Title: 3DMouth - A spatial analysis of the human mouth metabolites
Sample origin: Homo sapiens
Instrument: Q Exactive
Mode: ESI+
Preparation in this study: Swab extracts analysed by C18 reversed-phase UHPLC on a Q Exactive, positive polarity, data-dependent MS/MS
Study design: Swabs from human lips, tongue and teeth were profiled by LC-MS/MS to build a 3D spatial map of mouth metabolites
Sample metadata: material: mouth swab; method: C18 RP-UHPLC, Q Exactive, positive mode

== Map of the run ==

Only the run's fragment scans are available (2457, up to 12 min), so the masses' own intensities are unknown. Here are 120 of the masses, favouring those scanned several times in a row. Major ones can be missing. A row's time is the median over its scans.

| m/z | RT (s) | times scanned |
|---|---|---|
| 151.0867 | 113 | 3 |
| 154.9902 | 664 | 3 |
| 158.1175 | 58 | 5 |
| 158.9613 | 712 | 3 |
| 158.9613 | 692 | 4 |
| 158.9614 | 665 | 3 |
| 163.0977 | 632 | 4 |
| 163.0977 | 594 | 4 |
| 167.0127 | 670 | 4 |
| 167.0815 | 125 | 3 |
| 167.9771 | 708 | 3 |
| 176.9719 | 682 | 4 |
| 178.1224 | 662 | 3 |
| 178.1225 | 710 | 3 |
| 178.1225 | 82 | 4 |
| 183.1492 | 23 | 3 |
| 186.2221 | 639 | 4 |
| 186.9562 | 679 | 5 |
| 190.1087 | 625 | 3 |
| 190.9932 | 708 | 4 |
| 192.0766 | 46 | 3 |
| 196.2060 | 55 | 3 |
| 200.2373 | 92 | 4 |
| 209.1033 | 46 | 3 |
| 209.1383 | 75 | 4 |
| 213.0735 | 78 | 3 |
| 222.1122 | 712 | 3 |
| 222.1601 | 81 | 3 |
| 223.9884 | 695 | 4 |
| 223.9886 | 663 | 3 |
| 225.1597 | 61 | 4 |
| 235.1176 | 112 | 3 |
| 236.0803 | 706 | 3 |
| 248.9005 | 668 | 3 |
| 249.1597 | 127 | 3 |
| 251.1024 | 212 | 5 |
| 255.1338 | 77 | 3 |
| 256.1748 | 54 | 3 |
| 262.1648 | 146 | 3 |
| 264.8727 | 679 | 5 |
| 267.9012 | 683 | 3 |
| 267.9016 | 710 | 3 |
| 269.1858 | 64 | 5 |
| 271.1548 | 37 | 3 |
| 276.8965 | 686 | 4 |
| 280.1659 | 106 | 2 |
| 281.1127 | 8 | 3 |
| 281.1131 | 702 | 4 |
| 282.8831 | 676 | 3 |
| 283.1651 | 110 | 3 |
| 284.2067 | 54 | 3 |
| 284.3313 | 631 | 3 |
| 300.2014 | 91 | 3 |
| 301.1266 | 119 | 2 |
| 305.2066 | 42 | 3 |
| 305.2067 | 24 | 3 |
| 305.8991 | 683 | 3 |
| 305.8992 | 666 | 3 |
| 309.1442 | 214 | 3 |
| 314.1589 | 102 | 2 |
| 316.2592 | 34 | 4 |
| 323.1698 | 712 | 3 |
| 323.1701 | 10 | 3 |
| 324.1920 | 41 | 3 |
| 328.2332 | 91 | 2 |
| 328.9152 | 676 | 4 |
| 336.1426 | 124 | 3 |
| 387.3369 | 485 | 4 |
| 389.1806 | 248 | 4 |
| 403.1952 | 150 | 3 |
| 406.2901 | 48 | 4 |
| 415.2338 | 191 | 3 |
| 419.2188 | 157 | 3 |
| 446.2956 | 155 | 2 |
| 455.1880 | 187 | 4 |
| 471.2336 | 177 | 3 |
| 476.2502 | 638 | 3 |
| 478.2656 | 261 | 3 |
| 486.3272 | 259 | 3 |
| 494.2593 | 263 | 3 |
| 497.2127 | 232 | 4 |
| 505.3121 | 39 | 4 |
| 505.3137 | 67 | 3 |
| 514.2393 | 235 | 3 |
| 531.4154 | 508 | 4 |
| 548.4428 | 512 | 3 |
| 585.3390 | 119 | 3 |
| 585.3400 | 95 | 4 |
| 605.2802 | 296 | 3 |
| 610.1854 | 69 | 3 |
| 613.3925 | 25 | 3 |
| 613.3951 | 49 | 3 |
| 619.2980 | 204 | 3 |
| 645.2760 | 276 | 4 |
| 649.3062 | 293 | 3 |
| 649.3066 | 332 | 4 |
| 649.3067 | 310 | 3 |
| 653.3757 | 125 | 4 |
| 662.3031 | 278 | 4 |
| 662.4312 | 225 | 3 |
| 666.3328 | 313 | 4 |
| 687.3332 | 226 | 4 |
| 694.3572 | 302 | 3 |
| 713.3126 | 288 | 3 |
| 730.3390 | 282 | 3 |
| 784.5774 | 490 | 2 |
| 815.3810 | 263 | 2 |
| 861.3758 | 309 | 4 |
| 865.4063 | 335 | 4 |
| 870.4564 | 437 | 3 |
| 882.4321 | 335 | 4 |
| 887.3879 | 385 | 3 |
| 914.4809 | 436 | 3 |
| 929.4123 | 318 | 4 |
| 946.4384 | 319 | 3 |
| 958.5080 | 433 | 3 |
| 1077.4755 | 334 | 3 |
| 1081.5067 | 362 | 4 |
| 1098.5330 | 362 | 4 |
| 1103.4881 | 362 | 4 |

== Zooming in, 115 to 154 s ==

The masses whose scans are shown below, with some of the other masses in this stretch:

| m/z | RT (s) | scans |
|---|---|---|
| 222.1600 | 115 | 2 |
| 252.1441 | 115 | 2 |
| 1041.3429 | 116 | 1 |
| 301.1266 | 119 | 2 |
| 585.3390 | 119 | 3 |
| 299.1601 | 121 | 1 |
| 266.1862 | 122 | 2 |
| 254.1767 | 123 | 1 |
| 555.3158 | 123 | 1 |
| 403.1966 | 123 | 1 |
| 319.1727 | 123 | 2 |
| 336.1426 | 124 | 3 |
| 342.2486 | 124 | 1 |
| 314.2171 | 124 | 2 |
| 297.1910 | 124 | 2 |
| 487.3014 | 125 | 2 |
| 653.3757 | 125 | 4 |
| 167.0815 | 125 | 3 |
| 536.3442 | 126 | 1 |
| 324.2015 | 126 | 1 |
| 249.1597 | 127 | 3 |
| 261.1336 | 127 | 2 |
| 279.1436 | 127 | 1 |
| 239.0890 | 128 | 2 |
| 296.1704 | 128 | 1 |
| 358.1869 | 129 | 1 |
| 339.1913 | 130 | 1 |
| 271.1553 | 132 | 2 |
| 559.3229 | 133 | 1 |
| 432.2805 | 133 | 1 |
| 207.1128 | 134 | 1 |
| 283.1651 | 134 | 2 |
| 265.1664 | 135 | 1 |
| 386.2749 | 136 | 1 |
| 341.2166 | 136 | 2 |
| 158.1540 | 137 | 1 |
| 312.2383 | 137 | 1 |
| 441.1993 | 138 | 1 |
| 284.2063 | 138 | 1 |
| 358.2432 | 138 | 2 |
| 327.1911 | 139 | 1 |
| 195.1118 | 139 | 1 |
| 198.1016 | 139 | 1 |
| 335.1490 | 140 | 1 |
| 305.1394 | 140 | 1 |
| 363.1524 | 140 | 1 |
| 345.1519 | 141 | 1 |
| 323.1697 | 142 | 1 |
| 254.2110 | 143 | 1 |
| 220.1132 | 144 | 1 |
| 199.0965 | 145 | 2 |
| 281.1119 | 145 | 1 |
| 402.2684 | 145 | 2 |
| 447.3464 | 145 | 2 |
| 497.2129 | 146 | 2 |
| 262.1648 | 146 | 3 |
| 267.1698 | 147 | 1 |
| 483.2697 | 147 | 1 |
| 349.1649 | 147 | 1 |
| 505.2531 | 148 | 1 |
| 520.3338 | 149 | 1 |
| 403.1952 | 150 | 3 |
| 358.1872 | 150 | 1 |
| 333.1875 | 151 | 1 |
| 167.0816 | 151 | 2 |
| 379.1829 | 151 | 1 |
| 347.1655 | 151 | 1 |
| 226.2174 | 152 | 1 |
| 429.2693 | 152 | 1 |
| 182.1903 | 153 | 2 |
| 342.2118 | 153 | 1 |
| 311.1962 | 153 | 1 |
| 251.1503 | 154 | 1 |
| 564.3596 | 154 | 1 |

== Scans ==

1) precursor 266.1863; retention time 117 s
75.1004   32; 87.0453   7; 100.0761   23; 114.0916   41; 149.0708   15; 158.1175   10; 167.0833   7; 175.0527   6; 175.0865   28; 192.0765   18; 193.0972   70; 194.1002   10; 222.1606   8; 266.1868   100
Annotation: Composition C14H24N3O2+; not identified further. A better scan would help confirm this.
Annotated peaks: 87.0453 C4H7O2+ | 100.0761 C5H10NO+ | 114.0916 C6H12NO+ | 149.0708 C8H9N2O+ | 158.1175 C8H16NO2+ | 167.0833 C8H11N2O2+ | 193.0972 C10H13N2O2+ | 222.1606 C12H20N3O+ | 266.1868 precursor

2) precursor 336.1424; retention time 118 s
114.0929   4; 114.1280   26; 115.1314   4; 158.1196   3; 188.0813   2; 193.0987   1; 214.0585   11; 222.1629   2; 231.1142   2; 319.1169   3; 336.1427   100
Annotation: Best ion formula, uncertain: C16H19N5NaO2+. A better scan would help confirm this.

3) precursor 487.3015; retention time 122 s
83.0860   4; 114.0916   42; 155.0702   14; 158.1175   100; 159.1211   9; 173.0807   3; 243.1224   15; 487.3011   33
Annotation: Tentative formulas, best first: C24H43N2O8+ 0.32.

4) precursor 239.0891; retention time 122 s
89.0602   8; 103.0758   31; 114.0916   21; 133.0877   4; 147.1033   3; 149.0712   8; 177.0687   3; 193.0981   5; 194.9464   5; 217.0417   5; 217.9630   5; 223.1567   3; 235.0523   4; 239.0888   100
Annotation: Best ion formula, uncertain: C10H16NaO5+. Another ion of the same compound would help confirm this.

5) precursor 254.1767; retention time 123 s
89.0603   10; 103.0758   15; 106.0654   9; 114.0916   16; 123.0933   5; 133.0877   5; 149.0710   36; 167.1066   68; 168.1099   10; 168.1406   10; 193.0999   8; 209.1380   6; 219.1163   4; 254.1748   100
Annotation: Likely formula C14H23NO3 ([M+H]+, ion C14H24NO3+).
Annotated peaks: 103.0758 C5H11O2+ | 106.0654 C7H8N+ | 114.0916 C6H12NO+ | 167.1066 C10H15O2+ | 254.1748 precursor

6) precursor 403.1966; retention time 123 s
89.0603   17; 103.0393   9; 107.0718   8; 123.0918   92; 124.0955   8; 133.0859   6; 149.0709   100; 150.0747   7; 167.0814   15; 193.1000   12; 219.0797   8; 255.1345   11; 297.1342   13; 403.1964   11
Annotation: Fragments with one fitting formula: 103.0393 C4H7O3+, 89.0603 C4H9O2+. Often a marker: 89.0603 (polyethylene glycol unit); isomers are possible. Tentative formulas, best first: C20H27N4O5+ 0.14.

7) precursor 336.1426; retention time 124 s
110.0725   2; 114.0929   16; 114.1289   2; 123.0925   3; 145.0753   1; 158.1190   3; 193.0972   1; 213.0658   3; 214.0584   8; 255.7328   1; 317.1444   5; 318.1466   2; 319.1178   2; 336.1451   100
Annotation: Best ion formula, uncertain: C16H19N5NaO2+. A better scan would help confirm this.
Annotated peaks: 110.0725 C5H8N3+ | 114.0929 C6H12NO+ | 123.0925 C7H11N2+ | 158.1190 C8H16NO2+ | 193.0972 C10H13N2O2+ | 214.0584 C9H9N3NaO2+ | 319.1178 C16H16N4NaO2+ | 336.1451 precursor

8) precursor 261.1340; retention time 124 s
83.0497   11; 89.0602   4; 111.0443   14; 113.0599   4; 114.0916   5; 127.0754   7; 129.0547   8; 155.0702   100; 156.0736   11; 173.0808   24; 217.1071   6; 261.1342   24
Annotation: Probably not a sample metabolite as such: magnesium adduct ion, MgC12H19N3O2+.

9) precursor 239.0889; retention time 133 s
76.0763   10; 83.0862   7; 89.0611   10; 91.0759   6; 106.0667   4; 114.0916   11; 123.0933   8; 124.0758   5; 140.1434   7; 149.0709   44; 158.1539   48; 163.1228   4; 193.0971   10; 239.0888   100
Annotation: Best ion formula, uncertain: C10H16NaO5+. Another ion of the same compound would help confirm this. Much of the strong signal is not assigned to this ion.

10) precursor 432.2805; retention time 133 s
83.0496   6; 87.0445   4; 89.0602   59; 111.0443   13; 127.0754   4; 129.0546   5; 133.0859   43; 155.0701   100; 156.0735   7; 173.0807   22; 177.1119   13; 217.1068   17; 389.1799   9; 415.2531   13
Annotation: Tentatively Nonaethylene glycol, OCCOCCOCCOCCOCCOCCOCCOCCOCCO (C18H38O10, [M+NH4]+). Class: Organooxygen compounds.
Annotated peaks: 83.0496 C5H7O+ | 89.0602 C4H9O2+ | 111.0443 C6H7O2+ | 127.0754 C7H11O2+ | 129.0546 C6H9O3+ | 133.0859 C6H13O3+ | 173.0807 C8H13O4+ | 177.1119 C8H17O4+ | 217.1068 C10H17O5+ | 415.2531 C18H39O10+
Ranked candidates for C18H38O10 [M+NH4]+: Nonaethylene glycol, OCCOCCOCCOCCOCCOCCOCCOCCOCCO (59%) | not listed (41%)

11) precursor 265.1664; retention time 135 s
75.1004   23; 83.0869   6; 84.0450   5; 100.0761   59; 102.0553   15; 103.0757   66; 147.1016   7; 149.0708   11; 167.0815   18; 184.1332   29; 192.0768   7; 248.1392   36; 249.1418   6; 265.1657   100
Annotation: Best ion formula, uncertain: C13H21N4O2+. A better scan would help confirm this.
Annotated peaks: 83.0869 C6H11+ | 84.0450 C4H6NO+ | 100.0761 C5H10NO+ | 102.0553 C4H8NO2+ | 103.0757 C5H11O2+ | 149.0708 C8H9N2O+ | 167.0815 C8H11N2O2+ | 184.1332 C10H18NO2+ | 192.0768 C9H10N3O2+ | 248.1392 C13H18N3O2+ | 265.1657 precursor

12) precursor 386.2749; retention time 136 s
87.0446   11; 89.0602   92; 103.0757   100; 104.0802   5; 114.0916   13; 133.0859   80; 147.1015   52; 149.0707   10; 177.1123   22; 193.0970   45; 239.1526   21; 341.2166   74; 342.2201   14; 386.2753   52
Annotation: Best ion formula, uncertain: C17H40NO8+.
Annotated peaks: 87.0446 C4H7O2+ | 89.0602 C4H9O2+ | 103.0757 C5H11O2+ | 133.0859 C6H13O3+ | 147.1015 C7H15O3+ | 177.1123 C8H17O4+ | 341.2166 C15H33O8+ | 386.2753 precursor

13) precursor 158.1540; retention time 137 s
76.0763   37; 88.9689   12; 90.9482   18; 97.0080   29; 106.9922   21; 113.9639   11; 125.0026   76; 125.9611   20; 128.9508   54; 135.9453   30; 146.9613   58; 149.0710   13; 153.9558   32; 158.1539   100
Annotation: Likely formula C9H19NO ([M+H]+, ion C9H20NO+). Much of the strong signal is not assigned to this ion.

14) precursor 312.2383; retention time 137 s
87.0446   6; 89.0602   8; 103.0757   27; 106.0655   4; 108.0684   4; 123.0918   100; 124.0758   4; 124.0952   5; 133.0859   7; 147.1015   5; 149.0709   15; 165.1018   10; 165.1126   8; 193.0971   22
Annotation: Fragments with one fitting formula: 89.0602 C4H9O2+, 87.0446 C4H7O2+.

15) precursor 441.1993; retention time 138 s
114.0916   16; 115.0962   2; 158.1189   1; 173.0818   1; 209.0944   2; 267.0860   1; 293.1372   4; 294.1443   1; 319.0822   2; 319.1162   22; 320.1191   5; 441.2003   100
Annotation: Tentatively moxicoumone, Cc1cc(=O)oc2cc(OCCN3CCOCC3)cc(OCCN3CCOCC3)c12 (C22H30N2O6, [M+Na]+).
Annotated peaks: 114.0916 C6H12NO+ | 441.2003 precursor
Ranked candidates for C22H30N2O6 [M+Na]+: moxicoumone, Cc1cc(=O)oc2cc(OCCN3CCOCC3)cc(OCCN3CCOCC3)c12 (59%) | not listed (41%)

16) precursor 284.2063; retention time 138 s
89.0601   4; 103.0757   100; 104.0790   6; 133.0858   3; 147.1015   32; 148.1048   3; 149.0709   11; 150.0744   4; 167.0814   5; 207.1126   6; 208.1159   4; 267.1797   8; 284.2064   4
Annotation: Likely 2,5,8,11,14,17-Hexaoxaoctadecane, COCCOCCOCCOCCOCCOC (C12H26O6, [M+NH4]+).
Annotated peaks: 89.0601 C4H9O2+ | 103.0757 C5H11O2+ | 147.1015 C7H15O3+ | 267.1797 C12H27O6+ | 284.2064 precursor
Ranked candidates for C12H26O6 [M+NH4]+: 2,5,8,11,14,17-Hexaoxaoctadecane, COCCOCCOCCOCCOCCOC (81%) | not listed (19%)

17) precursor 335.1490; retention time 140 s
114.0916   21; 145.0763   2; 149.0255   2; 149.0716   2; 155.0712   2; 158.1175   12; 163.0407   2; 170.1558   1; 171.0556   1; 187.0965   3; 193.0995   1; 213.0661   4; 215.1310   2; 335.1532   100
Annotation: Fragments with one fitting formula: 170.1558 C10H20NO+.

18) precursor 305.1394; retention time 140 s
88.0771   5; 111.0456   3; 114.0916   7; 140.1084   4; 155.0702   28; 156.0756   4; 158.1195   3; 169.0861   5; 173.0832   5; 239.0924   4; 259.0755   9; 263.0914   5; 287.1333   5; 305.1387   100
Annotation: Losses from the precursor: C3H6 to 263.0914. Fragments with one fitting formula: 140.1084 C8H14NO+, 111.0456 C6H7O2+, 88.0771 C4H10NO+.

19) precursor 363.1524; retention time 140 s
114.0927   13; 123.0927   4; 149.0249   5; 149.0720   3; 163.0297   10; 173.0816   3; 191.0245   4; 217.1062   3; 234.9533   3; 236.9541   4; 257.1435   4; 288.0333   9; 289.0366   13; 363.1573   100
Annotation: Fragments with one fitting formula: 123.0927 C7H11N2+, 114.0927 C6H12NO+.

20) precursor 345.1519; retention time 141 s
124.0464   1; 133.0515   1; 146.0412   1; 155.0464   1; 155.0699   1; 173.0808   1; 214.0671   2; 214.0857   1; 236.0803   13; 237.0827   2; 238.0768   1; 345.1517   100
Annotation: Composition C14H26NaO8+; not identified further. Another ion of the same compound would help confirm this.

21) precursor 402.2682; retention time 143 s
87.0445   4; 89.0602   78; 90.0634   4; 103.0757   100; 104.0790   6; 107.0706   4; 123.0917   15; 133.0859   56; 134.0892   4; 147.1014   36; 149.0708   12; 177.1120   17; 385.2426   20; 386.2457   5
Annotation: Likely COCCOCCOCCOCCOCCOCCOCCOCCO (C17H36O9, [M+NH4]+). Class: Organooxygen compounds.
Annotated peaks: 89.0602 C4H9O2+ | 103.0757 C5H11O2+ | 133.0859 C6H13O3+ | 147.1014 C7H15O3+ | 177.1120 C8H17O4+ | 385.2426 C17H37O9+
Ranked candidates for C17H36O9 [M+NH4]+: COCCOCCOCCOCCOCCOCCOCCOCCO (77%) | not listed (23%)

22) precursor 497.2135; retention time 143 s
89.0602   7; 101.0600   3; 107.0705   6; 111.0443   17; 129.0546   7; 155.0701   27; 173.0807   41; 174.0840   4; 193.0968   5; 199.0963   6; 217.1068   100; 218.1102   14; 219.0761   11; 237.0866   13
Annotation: Probably not a sample metabolite as such: magnesium adduct ion, MgC17H37N4O9S+. A better scan would help confirm this.

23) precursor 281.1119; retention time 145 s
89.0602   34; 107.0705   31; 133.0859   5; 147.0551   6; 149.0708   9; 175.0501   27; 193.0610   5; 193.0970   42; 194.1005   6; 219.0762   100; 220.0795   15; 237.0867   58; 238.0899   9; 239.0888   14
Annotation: Fragments with one fitting formula: 107.0705 C4H11O3+, 89.0602 C4H9O2+. Often a marker: 89.0602 (polyethylene glycol unit); isomers are possible.

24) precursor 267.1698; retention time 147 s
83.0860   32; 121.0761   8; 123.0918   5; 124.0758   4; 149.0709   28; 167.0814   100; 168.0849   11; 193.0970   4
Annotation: Best ion formula, uncertain: C14H23N2O3+.
Annotated peaks: 83.0860 C6H11+ | 121.0761 C7H9N2+ | 123.0918 C7H11N2+ | 149.0709 C8H9N2O+ | 167.0814 C8H11N2O2+ | 193.0970 C10H13N2O2+

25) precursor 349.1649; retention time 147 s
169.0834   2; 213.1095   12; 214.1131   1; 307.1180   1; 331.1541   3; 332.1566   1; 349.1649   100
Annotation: Losses from the precursor: H2O to 331.1541.

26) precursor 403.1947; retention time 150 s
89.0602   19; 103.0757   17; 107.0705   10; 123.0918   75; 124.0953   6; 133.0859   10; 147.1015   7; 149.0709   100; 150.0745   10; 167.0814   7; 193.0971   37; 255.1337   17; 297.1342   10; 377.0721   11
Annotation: Fragments with one fitting formula: 107.0705 C4H11O3+, 89.0602 C4H9O2+. Often a marker: 89.0602 (polyethylene glycol unit); isomers are possible.

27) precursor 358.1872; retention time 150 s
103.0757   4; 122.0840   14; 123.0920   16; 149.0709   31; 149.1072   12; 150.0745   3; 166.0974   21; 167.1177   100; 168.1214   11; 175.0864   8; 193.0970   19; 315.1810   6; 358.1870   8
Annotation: Likely formula C18H23N5O3 ([M+H]+, ion C18H24N5O3+).
Annotated peaks: 123.0920 C7H11N2+ | 149.0709 C8H9N2O+ | 149.1072 C9H13N2+ | 166.0974 C8H12N3O+ | 167.1177 C9H15N2O+ | 175.0864 C10H11N2O+ | 193.0970 C10H13N2O2+ | 315.1810 C17H23N4O2+ | 358.1870 precursor

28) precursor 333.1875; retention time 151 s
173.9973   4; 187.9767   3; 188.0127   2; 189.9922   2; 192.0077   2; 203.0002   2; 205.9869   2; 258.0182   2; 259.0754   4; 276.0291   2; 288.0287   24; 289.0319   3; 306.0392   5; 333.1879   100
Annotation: Composition C14H30NaO7+; not identified further. Another ion of the same compound would help confirm this.

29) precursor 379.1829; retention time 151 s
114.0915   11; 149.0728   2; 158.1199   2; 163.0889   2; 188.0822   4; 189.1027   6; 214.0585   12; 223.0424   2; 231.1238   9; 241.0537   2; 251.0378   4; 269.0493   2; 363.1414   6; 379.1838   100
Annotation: Best ion formula, uncertain: C17H28N2NaO6+. Another ion of the same compound would help confirm this.
Annotated peaks: 114.0915 C6H12NO+ | 149.0728 C8H9N2O+ | 189.1027 C11H13N2O+ | 231.1238 C11H19O5+ | 379.1838 precursor

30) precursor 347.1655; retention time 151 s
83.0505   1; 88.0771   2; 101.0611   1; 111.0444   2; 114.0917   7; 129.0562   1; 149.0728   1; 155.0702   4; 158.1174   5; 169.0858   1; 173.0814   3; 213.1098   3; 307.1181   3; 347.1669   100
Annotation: Best ion formula, uncertain: C14H28NaO8+. Another ion of the same compound would help confirm this.

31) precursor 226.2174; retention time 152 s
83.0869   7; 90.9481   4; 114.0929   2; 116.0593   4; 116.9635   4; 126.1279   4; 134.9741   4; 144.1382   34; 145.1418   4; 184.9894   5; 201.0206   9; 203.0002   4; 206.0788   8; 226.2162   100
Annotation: Likely formula C14H27NO ([M+H]+, ion C14H28NO+).

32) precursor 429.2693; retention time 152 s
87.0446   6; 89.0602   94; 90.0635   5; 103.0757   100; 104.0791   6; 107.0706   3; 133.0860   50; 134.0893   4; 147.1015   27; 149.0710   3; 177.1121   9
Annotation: Likely nonaethylene glycol monomethyl ether, COCCOCCOCCOCCOCCOCCOCCOCCOCCO (C19H40O10, [M+H]+). Class: Organooxygen compounds.
Annotated peaks: 87.0446 C4H7O2+ | 89.0602 C4H9O2+ | 103.0757 C5H11O2+ | 133.0860 C6H13O3+ | 147.1015 C7H15O3+ | 177.1121 C8H17O4+
Ranked candidates for C19H40O10 [M+H]+: nonaethylene glycol monomethyl ether, COCCOCCOCCOCCOCCOCCOCCOCCOCCO (76%) | not listed (24%)

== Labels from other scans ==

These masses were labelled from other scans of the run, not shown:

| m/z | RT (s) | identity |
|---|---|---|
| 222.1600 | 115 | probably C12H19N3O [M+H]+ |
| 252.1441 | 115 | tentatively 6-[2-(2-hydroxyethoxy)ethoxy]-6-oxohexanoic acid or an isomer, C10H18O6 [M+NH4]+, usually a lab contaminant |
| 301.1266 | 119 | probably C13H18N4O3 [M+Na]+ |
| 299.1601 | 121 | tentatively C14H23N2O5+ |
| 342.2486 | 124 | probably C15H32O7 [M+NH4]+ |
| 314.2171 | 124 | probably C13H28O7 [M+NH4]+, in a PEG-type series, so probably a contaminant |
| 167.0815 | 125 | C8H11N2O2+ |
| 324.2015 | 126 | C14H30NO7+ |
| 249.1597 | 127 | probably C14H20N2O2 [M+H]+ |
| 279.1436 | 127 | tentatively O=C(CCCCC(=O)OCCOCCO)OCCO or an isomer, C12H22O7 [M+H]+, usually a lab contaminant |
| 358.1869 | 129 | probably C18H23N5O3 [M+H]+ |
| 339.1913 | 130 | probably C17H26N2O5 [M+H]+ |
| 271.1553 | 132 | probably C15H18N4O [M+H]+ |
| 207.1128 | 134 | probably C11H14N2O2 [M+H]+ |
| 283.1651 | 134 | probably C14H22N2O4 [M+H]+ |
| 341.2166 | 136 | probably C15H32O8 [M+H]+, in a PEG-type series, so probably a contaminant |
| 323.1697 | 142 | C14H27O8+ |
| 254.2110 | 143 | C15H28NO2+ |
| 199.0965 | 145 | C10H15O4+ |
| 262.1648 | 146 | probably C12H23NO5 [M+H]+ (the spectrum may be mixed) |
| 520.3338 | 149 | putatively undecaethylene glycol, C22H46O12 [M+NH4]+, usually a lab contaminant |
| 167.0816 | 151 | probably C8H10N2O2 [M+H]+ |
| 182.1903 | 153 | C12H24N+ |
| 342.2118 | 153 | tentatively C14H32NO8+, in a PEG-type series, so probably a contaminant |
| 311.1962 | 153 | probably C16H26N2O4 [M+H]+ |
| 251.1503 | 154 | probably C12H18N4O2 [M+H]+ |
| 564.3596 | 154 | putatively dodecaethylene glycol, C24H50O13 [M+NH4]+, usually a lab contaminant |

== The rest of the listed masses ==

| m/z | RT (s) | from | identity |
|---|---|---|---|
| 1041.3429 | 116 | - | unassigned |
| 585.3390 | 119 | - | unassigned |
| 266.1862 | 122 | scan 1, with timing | probably [M+NH4]+ of the molecule that gives 249.1597 (C14H20N2O2) |
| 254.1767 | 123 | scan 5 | probably C14H23NO3 [M+H]+ |
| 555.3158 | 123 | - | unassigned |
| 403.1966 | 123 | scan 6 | unassigned |
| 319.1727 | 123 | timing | probably [M+Na]+ of the molecule that gives 314.2171 (C13H28O7), in a PEG-type series, so probably a contaminant |
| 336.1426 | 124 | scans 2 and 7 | tentatively C16H19N5NaO2+ |
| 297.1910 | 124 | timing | probably [M+H]+ of the molecule that gives 314.2171 (C13H28O7), in a PEG-type series, so probably a contaminant |
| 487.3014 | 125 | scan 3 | unassigned |
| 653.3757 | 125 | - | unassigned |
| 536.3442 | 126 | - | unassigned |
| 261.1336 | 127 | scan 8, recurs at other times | probably a magnesium adduct ion (perhaps background, or a peak's tail) |
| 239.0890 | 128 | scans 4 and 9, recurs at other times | tentatively C10H16NaO5+ (perhaps background, or a peak's tail) |
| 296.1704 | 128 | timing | probably [M+NH4]+ of the molecule that gives 279.1436 (tentatively O=C(CCCCC(=O)OCCOCCO)OCCO or an isomer), usually a lab contaminant |
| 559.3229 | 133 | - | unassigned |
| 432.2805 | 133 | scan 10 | tentatively Nonaethylene glycol, C18H38O10 [M+NH4]+, usually a lab contaminant |
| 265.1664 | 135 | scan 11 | tentatively C13H21N4O2+ |
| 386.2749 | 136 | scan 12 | tentatively C17H40NO8+ |
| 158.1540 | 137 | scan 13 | probably C9H19NO [M+H]+ (the spectrum may be mixed) |
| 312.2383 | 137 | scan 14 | unassigned |
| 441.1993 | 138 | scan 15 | tentatively moxicoumone, C22H30N2O6 [M+Na]+ |
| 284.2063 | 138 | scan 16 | likely 2,5,8,11,14,17-Hexaoxaoctadecane, C12H26O6 [M+NH4]+, usually a lab contaminant |
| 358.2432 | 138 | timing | probably [M+NH4]+ of the molecule that gives 341.2166 (C15H32O8), in a PEG-type series, so probably a contaminant |
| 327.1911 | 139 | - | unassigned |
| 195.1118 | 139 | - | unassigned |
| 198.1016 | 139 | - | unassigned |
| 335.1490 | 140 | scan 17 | unassigned |
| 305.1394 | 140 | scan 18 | unassigned |
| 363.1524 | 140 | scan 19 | unassigned |
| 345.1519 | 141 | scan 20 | probably C14H26NaO8+ |
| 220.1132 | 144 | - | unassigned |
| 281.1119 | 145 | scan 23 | unassigned |
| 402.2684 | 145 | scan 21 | likely COCCOCCOCCOCCOCCOCCOCCOCCO, C17H36O9 [M+NH4]+, usually a lab contaminant |
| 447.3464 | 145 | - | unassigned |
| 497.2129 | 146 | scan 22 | probably a magnesium adduct ion |
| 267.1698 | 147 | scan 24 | tentatively C14H23N2O3+ |
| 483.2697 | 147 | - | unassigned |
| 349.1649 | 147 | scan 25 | unassigned |
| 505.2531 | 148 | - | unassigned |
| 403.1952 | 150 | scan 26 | unassigned |
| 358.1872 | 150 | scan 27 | probably C18H23N5O3 [M+H]+ |
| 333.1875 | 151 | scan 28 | probably C14H30NaO7+ |
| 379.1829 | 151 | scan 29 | tentatively C17H28N2NaO6+ |
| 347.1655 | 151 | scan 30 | tentatively C14H28NaO8+ |
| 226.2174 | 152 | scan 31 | probably C14H27NO [M+H]+ |
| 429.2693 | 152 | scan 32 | likely nonaethylene glycol monomethyl ether, C19H40O10 [M+H]+, usually a lab contaminant |

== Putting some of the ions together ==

- At 124 s, 3 masses probably come from one molecule, C13H28O7, in a PEG-type series, so probably a contaminant: 314.2171 [M+NH4]+, 297.1910 [M+H]+ and 319.1727 [M+Na]+.
- At 127 s, 2 masses probably come from one molecule, C14H20N2O2: 249.1597 [M+H]+ and 266.1862 [M+NH4]+.
- At 127 s, 2 masses probably come from one molecule, tentatively O=C(CCCCC(=O)OCCOCCO)OCCO or an isomer (C12H22O7), usually a lab contaminant: 279.1436 [M+H]+ and 296.1704 [M+NH4]+.
- At 136 s, 2 masses probably come from one molecule, C15H32O8, in a PEG-type series, so probably a contaminant: 341.2166 [M+H]+ and 358.2432 [M+NH4]+.